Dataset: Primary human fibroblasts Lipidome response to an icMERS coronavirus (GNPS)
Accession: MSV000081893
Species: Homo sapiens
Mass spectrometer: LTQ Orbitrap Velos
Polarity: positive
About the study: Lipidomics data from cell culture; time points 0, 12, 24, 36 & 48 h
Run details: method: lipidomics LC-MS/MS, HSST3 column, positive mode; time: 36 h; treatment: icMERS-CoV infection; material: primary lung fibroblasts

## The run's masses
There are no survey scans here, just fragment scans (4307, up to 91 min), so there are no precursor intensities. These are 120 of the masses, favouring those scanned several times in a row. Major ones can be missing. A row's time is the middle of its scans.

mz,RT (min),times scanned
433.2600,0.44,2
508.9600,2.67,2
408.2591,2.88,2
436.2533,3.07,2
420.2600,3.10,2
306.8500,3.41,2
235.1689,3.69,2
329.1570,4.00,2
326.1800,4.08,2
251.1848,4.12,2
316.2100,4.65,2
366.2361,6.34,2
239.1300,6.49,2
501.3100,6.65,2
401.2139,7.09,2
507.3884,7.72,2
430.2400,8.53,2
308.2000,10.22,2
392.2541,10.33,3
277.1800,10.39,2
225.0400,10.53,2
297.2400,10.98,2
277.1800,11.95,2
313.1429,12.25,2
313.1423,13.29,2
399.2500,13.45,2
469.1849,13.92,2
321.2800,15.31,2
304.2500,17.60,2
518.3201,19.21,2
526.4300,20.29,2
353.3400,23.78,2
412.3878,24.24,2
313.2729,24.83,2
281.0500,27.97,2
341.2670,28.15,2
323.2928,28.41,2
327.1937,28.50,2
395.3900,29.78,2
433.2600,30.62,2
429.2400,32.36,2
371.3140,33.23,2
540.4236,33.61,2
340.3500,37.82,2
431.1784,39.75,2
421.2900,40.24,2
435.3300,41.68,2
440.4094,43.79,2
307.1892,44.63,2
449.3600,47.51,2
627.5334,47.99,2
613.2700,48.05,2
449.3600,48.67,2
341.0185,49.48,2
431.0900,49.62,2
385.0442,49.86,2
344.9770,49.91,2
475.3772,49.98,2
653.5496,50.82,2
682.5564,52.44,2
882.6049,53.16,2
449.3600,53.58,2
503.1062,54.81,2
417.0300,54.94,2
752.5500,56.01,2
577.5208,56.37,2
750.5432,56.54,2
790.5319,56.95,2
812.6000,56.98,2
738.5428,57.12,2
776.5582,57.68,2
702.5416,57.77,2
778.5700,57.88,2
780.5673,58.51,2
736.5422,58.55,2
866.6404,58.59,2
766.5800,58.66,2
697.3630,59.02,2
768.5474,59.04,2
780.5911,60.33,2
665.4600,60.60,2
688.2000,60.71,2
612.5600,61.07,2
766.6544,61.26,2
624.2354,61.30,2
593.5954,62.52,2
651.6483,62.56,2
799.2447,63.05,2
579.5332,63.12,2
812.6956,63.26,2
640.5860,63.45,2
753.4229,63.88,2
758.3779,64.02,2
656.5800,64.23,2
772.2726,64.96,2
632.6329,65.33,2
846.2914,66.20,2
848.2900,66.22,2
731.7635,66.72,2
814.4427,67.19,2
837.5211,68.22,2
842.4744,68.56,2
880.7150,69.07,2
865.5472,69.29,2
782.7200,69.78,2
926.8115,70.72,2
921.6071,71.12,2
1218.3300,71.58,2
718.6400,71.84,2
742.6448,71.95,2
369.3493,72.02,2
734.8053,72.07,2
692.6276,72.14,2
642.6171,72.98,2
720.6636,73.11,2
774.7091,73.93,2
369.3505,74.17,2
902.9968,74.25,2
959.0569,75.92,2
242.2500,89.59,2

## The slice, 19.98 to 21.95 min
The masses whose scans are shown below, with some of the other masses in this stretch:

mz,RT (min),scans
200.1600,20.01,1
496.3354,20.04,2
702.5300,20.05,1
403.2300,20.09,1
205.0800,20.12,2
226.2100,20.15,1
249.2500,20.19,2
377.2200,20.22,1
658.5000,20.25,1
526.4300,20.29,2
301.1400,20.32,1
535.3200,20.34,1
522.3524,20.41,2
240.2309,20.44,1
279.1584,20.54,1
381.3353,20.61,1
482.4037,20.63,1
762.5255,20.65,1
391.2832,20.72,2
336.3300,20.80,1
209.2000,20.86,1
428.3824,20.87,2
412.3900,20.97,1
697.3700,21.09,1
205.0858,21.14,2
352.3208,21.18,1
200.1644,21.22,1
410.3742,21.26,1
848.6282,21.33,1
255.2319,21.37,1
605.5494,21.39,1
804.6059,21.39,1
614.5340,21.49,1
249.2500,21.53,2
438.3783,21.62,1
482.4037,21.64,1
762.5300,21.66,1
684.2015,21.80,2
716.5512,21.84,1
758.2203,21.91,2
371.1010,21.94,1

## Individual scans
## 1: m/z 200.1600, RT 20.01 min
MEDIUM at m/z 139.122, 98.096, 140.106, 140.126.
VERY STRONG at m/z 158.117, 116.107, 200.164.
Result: No confident match or formula.

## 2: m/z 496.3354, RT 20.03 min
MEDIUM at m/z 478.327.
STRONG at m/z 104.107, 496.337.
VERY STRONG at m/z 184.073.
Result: C24H51NO7P, seen as [M]+: LPC 16:0. Branching and the place of the chain on the backbone are not determined. Belongs to lysophosphatidylcholine.
Peak formulas, by exact mass: m/z 104.107 C5H14NO+ | m/z 184.073 C5H15NO4P+ | m/z 478.327 C24H49NO6P+ | m/z 496.337 C24H51NO7P+ precursor

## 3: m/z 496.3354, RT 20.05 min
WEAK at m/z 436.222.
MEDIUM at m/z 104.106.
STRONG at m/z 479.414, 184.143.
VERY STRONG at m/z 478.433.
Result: Ion formula C24H51NO7P+; adduct and structure open. A better scan would help confirm this. Much of the strong signal is not assigned to this ion.

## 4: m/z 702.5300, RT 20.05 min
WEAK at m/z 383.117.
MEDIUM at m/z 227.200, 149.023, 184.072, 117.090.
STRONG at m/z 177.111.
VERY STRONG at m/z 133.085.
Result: C35H76NO12+; most likely C35H72O12 as [M+NH4]+. No structure assigned. (p = 0.93). Class: Organooxygen compounds.
Possible structures for C35H72O12 [M+NH4]+ (probability): CCCCCCCCCCCCCOCCOCCOCCOCCOCCOCCOCCOCCOCCOCCOCCO, p=0.13 | CC(C)CCCCCCCCCCOCCOCCOCCOCCOCCOCCOCCOCCOCCOCCOCCO, p=0.11 | other, p=0.76
Peak formulas, by exact mass: m/z 117.090 C6H13O2+ | m/z 133.085 C6H13O3+ | m/z 149.023 C8H5O3+ | m/z 177.111 C8H17O4+ | m/z 227.200 C14H27O2+

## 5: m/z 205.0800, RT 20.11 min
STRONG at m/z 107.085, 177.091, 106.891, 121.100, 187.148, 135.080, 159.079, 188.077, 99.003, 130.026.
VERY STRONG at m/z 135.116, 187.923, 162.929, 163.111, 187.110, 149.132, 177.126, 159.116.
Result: No annotation.

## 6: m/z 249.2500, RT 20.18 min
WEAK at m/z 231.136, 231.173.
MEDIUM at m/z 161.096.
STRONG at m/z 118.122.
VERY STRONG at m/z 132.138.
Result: No confident match or formula.

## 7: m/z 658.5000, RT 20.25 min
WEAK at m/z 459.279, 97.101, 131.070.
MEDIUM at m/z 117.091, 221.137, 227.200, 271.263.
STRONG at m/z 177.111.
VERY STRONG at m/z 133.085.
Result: Candidate ion formulas, none certain: C40H68NO6+ 0.45; C37H72NO6S+ 0.11.

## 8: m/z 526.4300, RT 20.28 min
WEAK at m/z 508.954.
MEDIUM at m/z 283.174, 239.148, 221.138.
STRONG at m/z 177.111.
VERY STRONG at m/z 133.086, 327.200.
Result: C27H60NO8+; most likely C27H56O8 as [M+NH4]+. No structure assigned. (p = 0.98). Class: Organooxygen compounds.
Possible structures for C27H56O8 [M+NH4]+ (probability): CCCCCCCCCCCCCOCCOCCOCCOCCOCCOCCOCCO, p=0.17 | CCCCCCCCCCCC(C)OCCOCCOCCOCCOCCOCCOCCO (in silico), p=0.09 | other, p=0.74
Peak formulas, by exact mass: m/z 239.148 C10H23O6+ | m/z 283.174 C12H27O7+ | m/z 327.200 C14H31O8+

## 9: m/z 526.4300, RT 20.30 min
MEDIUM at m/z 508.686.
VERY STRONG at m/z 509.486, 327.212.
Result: Ion formula C27H60NO8+; adduct and structure open. A better scan would help confirm this. Much of the strong signal is not assigned to this ion.

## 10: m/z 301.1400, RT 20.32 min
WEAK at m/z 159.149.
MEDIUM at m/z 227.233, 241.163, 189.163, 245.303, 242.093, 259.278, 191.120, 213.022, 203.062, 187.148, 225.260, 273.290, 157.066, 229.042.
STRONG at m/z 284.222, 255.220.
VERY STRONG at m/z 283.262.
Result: Ion formula C16H22NaO4+; adduct and structure open. This ion alone may not settle the call. Much of the strong signal is not assigned to this ion.

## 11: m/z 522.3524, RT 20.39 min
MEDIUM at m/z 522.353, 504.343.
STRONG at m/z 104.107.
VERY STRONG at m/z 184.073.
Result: LPC 18:1, C26H52NO7P, [M+H]+; lysophosphatidylcholine by its class-specific fragments. The chain is known only by its carbons and double bonds.
Peak formulas, by exact mass: m/z 104.107 C5H14NO+ | m/z 184.073 C5H15NO4P+ | m/z 504.343 C26H51NO6P+ | m/z 522.353 C26H53NO7P+ precursor

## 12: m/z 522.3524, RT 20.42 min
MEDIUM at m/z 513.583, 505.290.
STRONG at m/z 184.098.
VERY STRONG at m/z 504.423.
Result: Ion formula C26H53NO7P+; adduct and structure open. A better scan would help confirm this. Much of the strong signal is not assigned to this ion.

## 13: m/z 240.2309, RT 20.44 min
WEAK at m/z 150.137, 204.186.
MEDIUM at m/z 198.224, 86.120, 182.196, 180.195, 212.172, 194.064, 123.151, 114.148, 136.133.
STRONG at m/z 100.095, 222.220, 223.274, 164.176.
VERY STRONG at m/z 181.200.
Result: Best ion formula, uncertain: C15H30NO+. A better scan would help confirm this. Much of the strong signal is not assigned to this ion.

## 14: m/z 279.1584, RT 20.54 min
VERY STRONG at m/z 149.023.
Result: [M+H]+ of C16H22O4; a weak lead is Dibutyl phthalate, CCCCOC(=O)c1ccccc1C(=O)OCCCC or something close to it. (p = 0.51). Class: Benzene and substituted derivatives.
Peak formulas, by exact mass: m/z 149.023 C8H5O3+

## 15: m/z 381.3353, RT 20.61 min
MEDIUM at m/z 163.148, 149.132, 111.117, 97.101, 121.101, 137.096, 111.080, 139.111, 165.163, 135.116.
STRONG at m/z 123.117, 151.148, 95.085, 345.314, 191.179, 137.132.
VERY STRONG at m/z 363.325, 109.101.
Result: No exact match. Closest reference: FA 22:1 ([M+H]+ 339.3258), shifted by +42.0106 (+C2H2O). So [M+H]+ of C24H44O3. The formula is firmer than the structure.
Peak formulas, by exact mass: m/z 95.085 C7H11+ | m/z 97.101 C7H13+ | m/z 109.101 C8H13+ | m/z 111.080 C7H11O+ | m/z 111.117 C8H15+ | m/z 121.101 C9H13+ | m/z 123.117 C9H15+ | m/z 135.116 C10H15+ | m/z 137.096 C9H13O+ | m/z 137.132 C10H17+ | m/z 139.111 C9H15O+ | m/z 149.132 C11H17+ | m/z 151.148 C11H19+ | m/z 163.148 C12H19+ | m/z 165.163 C12H21+ | m/z 191.179 C14H23+ | m/z 345.314 C24H41O+ | m/z 363.325 C24H43O2+

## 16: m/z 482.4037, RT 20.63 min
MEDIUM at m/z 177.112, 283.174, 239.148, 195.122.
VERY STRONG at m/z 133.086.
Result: Best ion formula, uncertain: C25H56NO7+. This spectrum alone may not be enough to confirm it. (p = 0.52).
Possible structures for C25H52O7 [M+NH4]+ (probability): CCCCCCCCCCCCCOCCOCCOCCOCCOCCOCCO, p=0.10 | CCCCCCCCCCCC(C)OCCOCCOCCOCCOCCOCCO (in silico), p=0.05 | other, p=0.85
Peak formulas, by exact mass: m/z 195.122 C8H19O5+ | m/z 239.148 C10H23O6+ | m/z 283.174 C12H27O7+

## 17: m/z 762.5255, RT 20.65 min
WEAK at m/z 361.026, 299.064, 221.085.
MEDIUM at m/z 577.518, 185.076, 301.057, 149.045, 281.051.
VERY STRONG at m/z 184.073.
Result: C40H77NO10P+; most likely C40H76NO10P as [M+H]+. No structure assigned. (p = 0.92). Class: Glycerophospholipids.
Peak formulas, by exact mass: m/z 149.045 C5H9O5+ | m/z 184.073 C5H15NO4P+ | m/z 299.064 C13H16O6P+ | m/z 577.518 C37H69O4+

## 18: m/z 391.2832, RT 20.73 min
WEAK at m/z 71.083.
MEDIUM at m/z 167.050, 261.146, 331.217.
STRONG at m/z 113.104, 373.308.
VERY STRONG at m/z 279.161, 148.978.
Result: C24H39O4+; most likely C24H38O4 as [M+H]+. No structure assigned. A better scan would help confirm this. (p = 0.77).
Peak formulas, by exact mass: m/z 167.050 C12H7O+ | m/z 261.146 C16H21O3+ | m/z 279.161 C16H23O4+

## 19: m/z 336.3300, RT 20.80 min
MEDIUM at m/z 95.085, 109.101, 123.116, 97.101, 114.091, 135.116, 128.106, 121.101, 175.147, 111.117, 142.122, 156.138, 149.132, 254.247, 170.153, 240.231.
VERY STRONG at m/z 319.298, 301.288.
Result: By mass alone: 135.116 C10H15+, 123.116 C9H15+, 121.101 C9H13+, 111.117 C8H15+, 109.101 C8H13+, 97.101 C7H13+, 95.085 C7H11+.

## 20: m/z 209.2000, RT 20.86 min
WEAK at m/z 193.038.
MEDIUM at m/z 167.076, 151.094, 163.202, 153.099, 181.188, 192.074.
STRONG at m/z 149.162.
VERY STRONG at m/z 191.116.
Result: Best ion formula, uncertain: C13H25N2+. A better scan would help confirm this. Much of the strong signal is not assigned to this ion.

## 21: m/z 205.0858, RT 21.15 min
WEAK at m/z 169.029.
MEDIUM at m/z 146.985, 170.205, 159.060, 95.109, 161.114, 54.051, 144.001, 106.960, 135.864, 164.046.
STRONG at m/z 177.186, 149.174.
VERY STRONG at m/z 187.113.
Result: Ion formula C12H13O3+; adduct and structure open. A better scan would help confirm this. Much of the strong signal is not assigned to this ion.

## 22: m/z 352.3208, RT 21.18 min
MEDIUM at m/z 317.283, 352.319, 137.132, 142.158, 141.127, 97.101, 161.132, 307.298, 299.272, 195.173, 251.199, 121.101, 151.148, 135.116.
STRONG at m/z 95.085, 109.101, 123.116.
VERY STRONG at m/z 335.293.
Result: Ion formula C22H42NO2+; adduct and structure open. (p = 0.99).
Peak formulas, by exact mass: m/z 95.085 C7H11+ | m/z 97.101 C7H13+ | m/z 109.101 C8H13+ | m/z 121.101 C9H13+ | m/z 123.116 C9H15+ | m/z 135.116 C10H15+ | m/z 137.132 C10H17+ | m/z 141.127 C9H17O+ | m/z 142.158 C9H20N+ | m/z 151.148 C11H19+ | m/z 161.132 C12H17+ | m/z 195.173 C13H23O+ | m/z 251.199 C16H27O2+ | m/z 299.272 C22H35+ | m/z 307.298 C21H39O+ | m/z 317.283 C22H37O+ | m/z 335.293 C22H39O2+ | m/z 352.319 C22H42NO2+ precursor

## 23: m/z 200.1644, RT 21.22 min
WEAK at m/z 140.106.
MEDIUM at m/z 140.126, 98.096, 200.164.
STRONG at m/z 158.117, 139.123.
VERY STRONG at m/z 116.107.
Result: C11H22NO2+; most likely C11H21NO2 as [M+H]+. No structure assigned. (p = 0.74).
Peak formulas, by exact mass: m/z 98.096 C6H12N+ | m/z 116.107 C6H14NO+ | m/z 140.106 C8H14NO+ | m/z 158.117 C8H16NO2+ | m/z 200.164 C11H22NO2+ precursor

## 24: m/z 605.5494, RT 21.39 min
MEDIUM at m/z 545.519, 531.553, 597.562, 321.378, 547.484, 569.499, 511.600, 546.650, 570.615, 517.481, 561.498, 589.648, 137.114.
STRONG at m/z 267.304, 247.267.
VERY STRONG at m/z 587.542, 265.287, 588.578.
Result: Best ion formula, uncertain: C39H73O4+. (p = 0.66).
Peak formulas, by exact mass: m/z 265.287 C19H37+ | m/z 267.304 C19H39+ | m/z 531.553 C37H71O+ | m/z 587.542 C39H71O3+

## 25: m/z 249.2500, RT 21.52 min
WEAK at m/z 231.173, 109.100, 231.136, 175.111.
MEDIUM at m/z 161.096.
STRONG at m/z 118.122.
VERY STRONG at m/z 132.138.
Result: Unassigned.

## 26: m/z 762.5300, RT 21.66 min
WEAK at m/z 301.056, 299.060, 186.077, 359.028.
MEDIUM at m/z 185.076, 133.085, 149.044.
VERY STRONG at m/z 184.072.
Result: C40H77NO10P+; most likely C40H76NO10P as [M+H]+. No structure assigned. (p = 0.92). Class: Glycerophospholipids.
Peak formulas, by exact mass: m/z 149.044 C5H9O5+ | m/z 184.072 C5H15NO4P+

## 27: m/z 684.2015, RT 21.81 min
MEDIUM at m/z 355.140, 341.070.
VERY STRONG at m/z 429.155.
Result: Likely siloxane background ion. A better scan would help confirm this. (p = 0.93)

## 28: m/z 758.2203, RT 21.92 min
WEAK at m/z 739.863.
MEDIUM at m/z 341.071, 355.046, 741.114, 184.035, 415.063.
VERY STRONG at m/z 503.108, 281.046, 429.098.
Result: Likely siloxane background ion. A better scan would help confirm this. (p = 0.93)

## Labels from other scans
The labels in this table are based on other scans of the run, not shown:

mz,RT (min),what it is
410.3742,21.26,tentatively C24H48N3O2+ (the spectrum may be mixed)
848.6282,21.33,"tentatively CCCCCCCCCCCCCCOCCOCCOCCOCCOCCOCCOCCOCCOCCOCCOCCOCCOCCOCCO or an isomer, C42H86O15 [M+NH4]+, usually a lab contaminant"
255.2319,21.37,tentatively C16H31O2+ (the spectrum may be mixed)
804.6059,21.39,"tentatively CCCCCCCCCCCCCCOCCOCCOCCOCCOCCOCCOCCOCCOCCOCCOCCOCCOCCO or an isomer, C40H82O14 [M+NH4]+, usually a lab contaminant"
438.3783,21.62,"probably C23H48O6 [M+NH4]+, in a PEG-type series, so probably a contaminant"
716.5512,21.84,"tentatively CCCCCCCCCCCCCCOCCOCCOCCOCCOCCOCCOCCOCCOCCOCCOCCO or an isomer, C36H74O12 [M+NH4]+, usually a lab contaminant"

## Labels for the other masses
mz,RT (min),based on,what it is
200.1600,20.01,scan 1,unlabelled
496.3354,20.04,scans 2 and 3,"putatively LPC 16:0, C24H51NO7P [M]+"
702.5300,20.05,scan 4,probably C35H72O12 [M+NH4]+
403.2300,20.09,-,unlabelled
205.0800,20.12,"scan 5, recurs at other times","unlabelled (perhaps background, or a peak's tail)"
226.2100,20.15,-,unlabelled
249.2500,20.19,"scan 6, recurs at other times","unlabelled (perhaps background, or a peak's tail)"
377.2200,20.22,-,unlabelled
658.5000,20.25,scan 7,unlabelled
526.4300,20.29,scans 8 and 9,"probably C27H56O8 [M+NH4]+, in a PEG-type series, so probably a contaminant"
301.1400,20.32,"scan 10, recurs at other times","probably C16H22NaO4+ (the spectrum may be mixed) (perhaps background, or a peak's tail)"
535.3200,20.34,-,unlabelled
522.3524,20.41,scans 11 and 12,"LPC 18:1, C26H52NO7P [M+H]+"
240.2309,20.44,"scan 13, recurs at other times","tentatively C15H30NO+ (the spectrum may be mixed) (perhaps background, or a peak's tail)"
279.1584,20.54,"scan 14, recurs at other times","tentatively Dibutyl phthalate or an isomer, C16H22O4 [M+H]+, usually a lab contaminant (perhaps background, or a peak's tail)"
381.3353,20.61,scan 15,probably C24H44O3 [M+H]+
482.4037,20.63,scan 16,"tentatively C25H56NO7+, in a PEG-type series, so probably a contaminant"
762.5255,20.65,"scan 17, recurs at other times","probably C40H76NO10P [M+H]+ (perhaps background, or a peak's tail)"
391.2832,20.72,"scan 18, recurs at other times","probably C24H38O4 [M+H]+ (perhaps background, or a peak's tail)"
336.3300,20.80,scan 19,unlabelled
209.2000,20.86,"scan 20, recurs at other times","tentatively C13H25N2+ (the spectrum may be mixed) (perhaps background, or a peak's tail)"
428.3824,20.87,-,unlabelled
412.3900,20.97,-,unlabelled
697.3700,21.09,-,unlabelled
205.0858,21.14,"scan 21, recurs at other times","probably C12H13O3+ (the spectrum may be mixed) (perhaps background, or a peak's tail)"
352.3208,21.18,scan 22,C22H42NO2+
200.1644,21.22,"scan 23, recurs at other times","probably C11H21NO2 [M+H]+ (perhaps background, or a peak's tail)"
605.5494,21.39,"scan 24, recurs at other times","tentatively C39H73O4+ (perhaps background, or a peak's tail)"
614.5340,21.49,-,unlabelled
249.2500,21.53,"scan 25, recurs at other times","unlabelled (perhaps background, or a peak's tail)"
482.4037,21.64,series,"probably an ethoxylated polymer, in a series with steps of C2H4O"
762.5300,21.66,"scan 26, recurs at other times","probably C40H76NO10P [M+H]+ (perhaps background, or a peak's tail)"
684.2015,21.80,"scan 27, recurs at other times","probably a siloxane background ion (perhaps background, or a peak's tail)"
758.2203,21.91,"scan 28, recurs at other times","probably a siloxane background ion (perhaps background, or a peak's tail)"
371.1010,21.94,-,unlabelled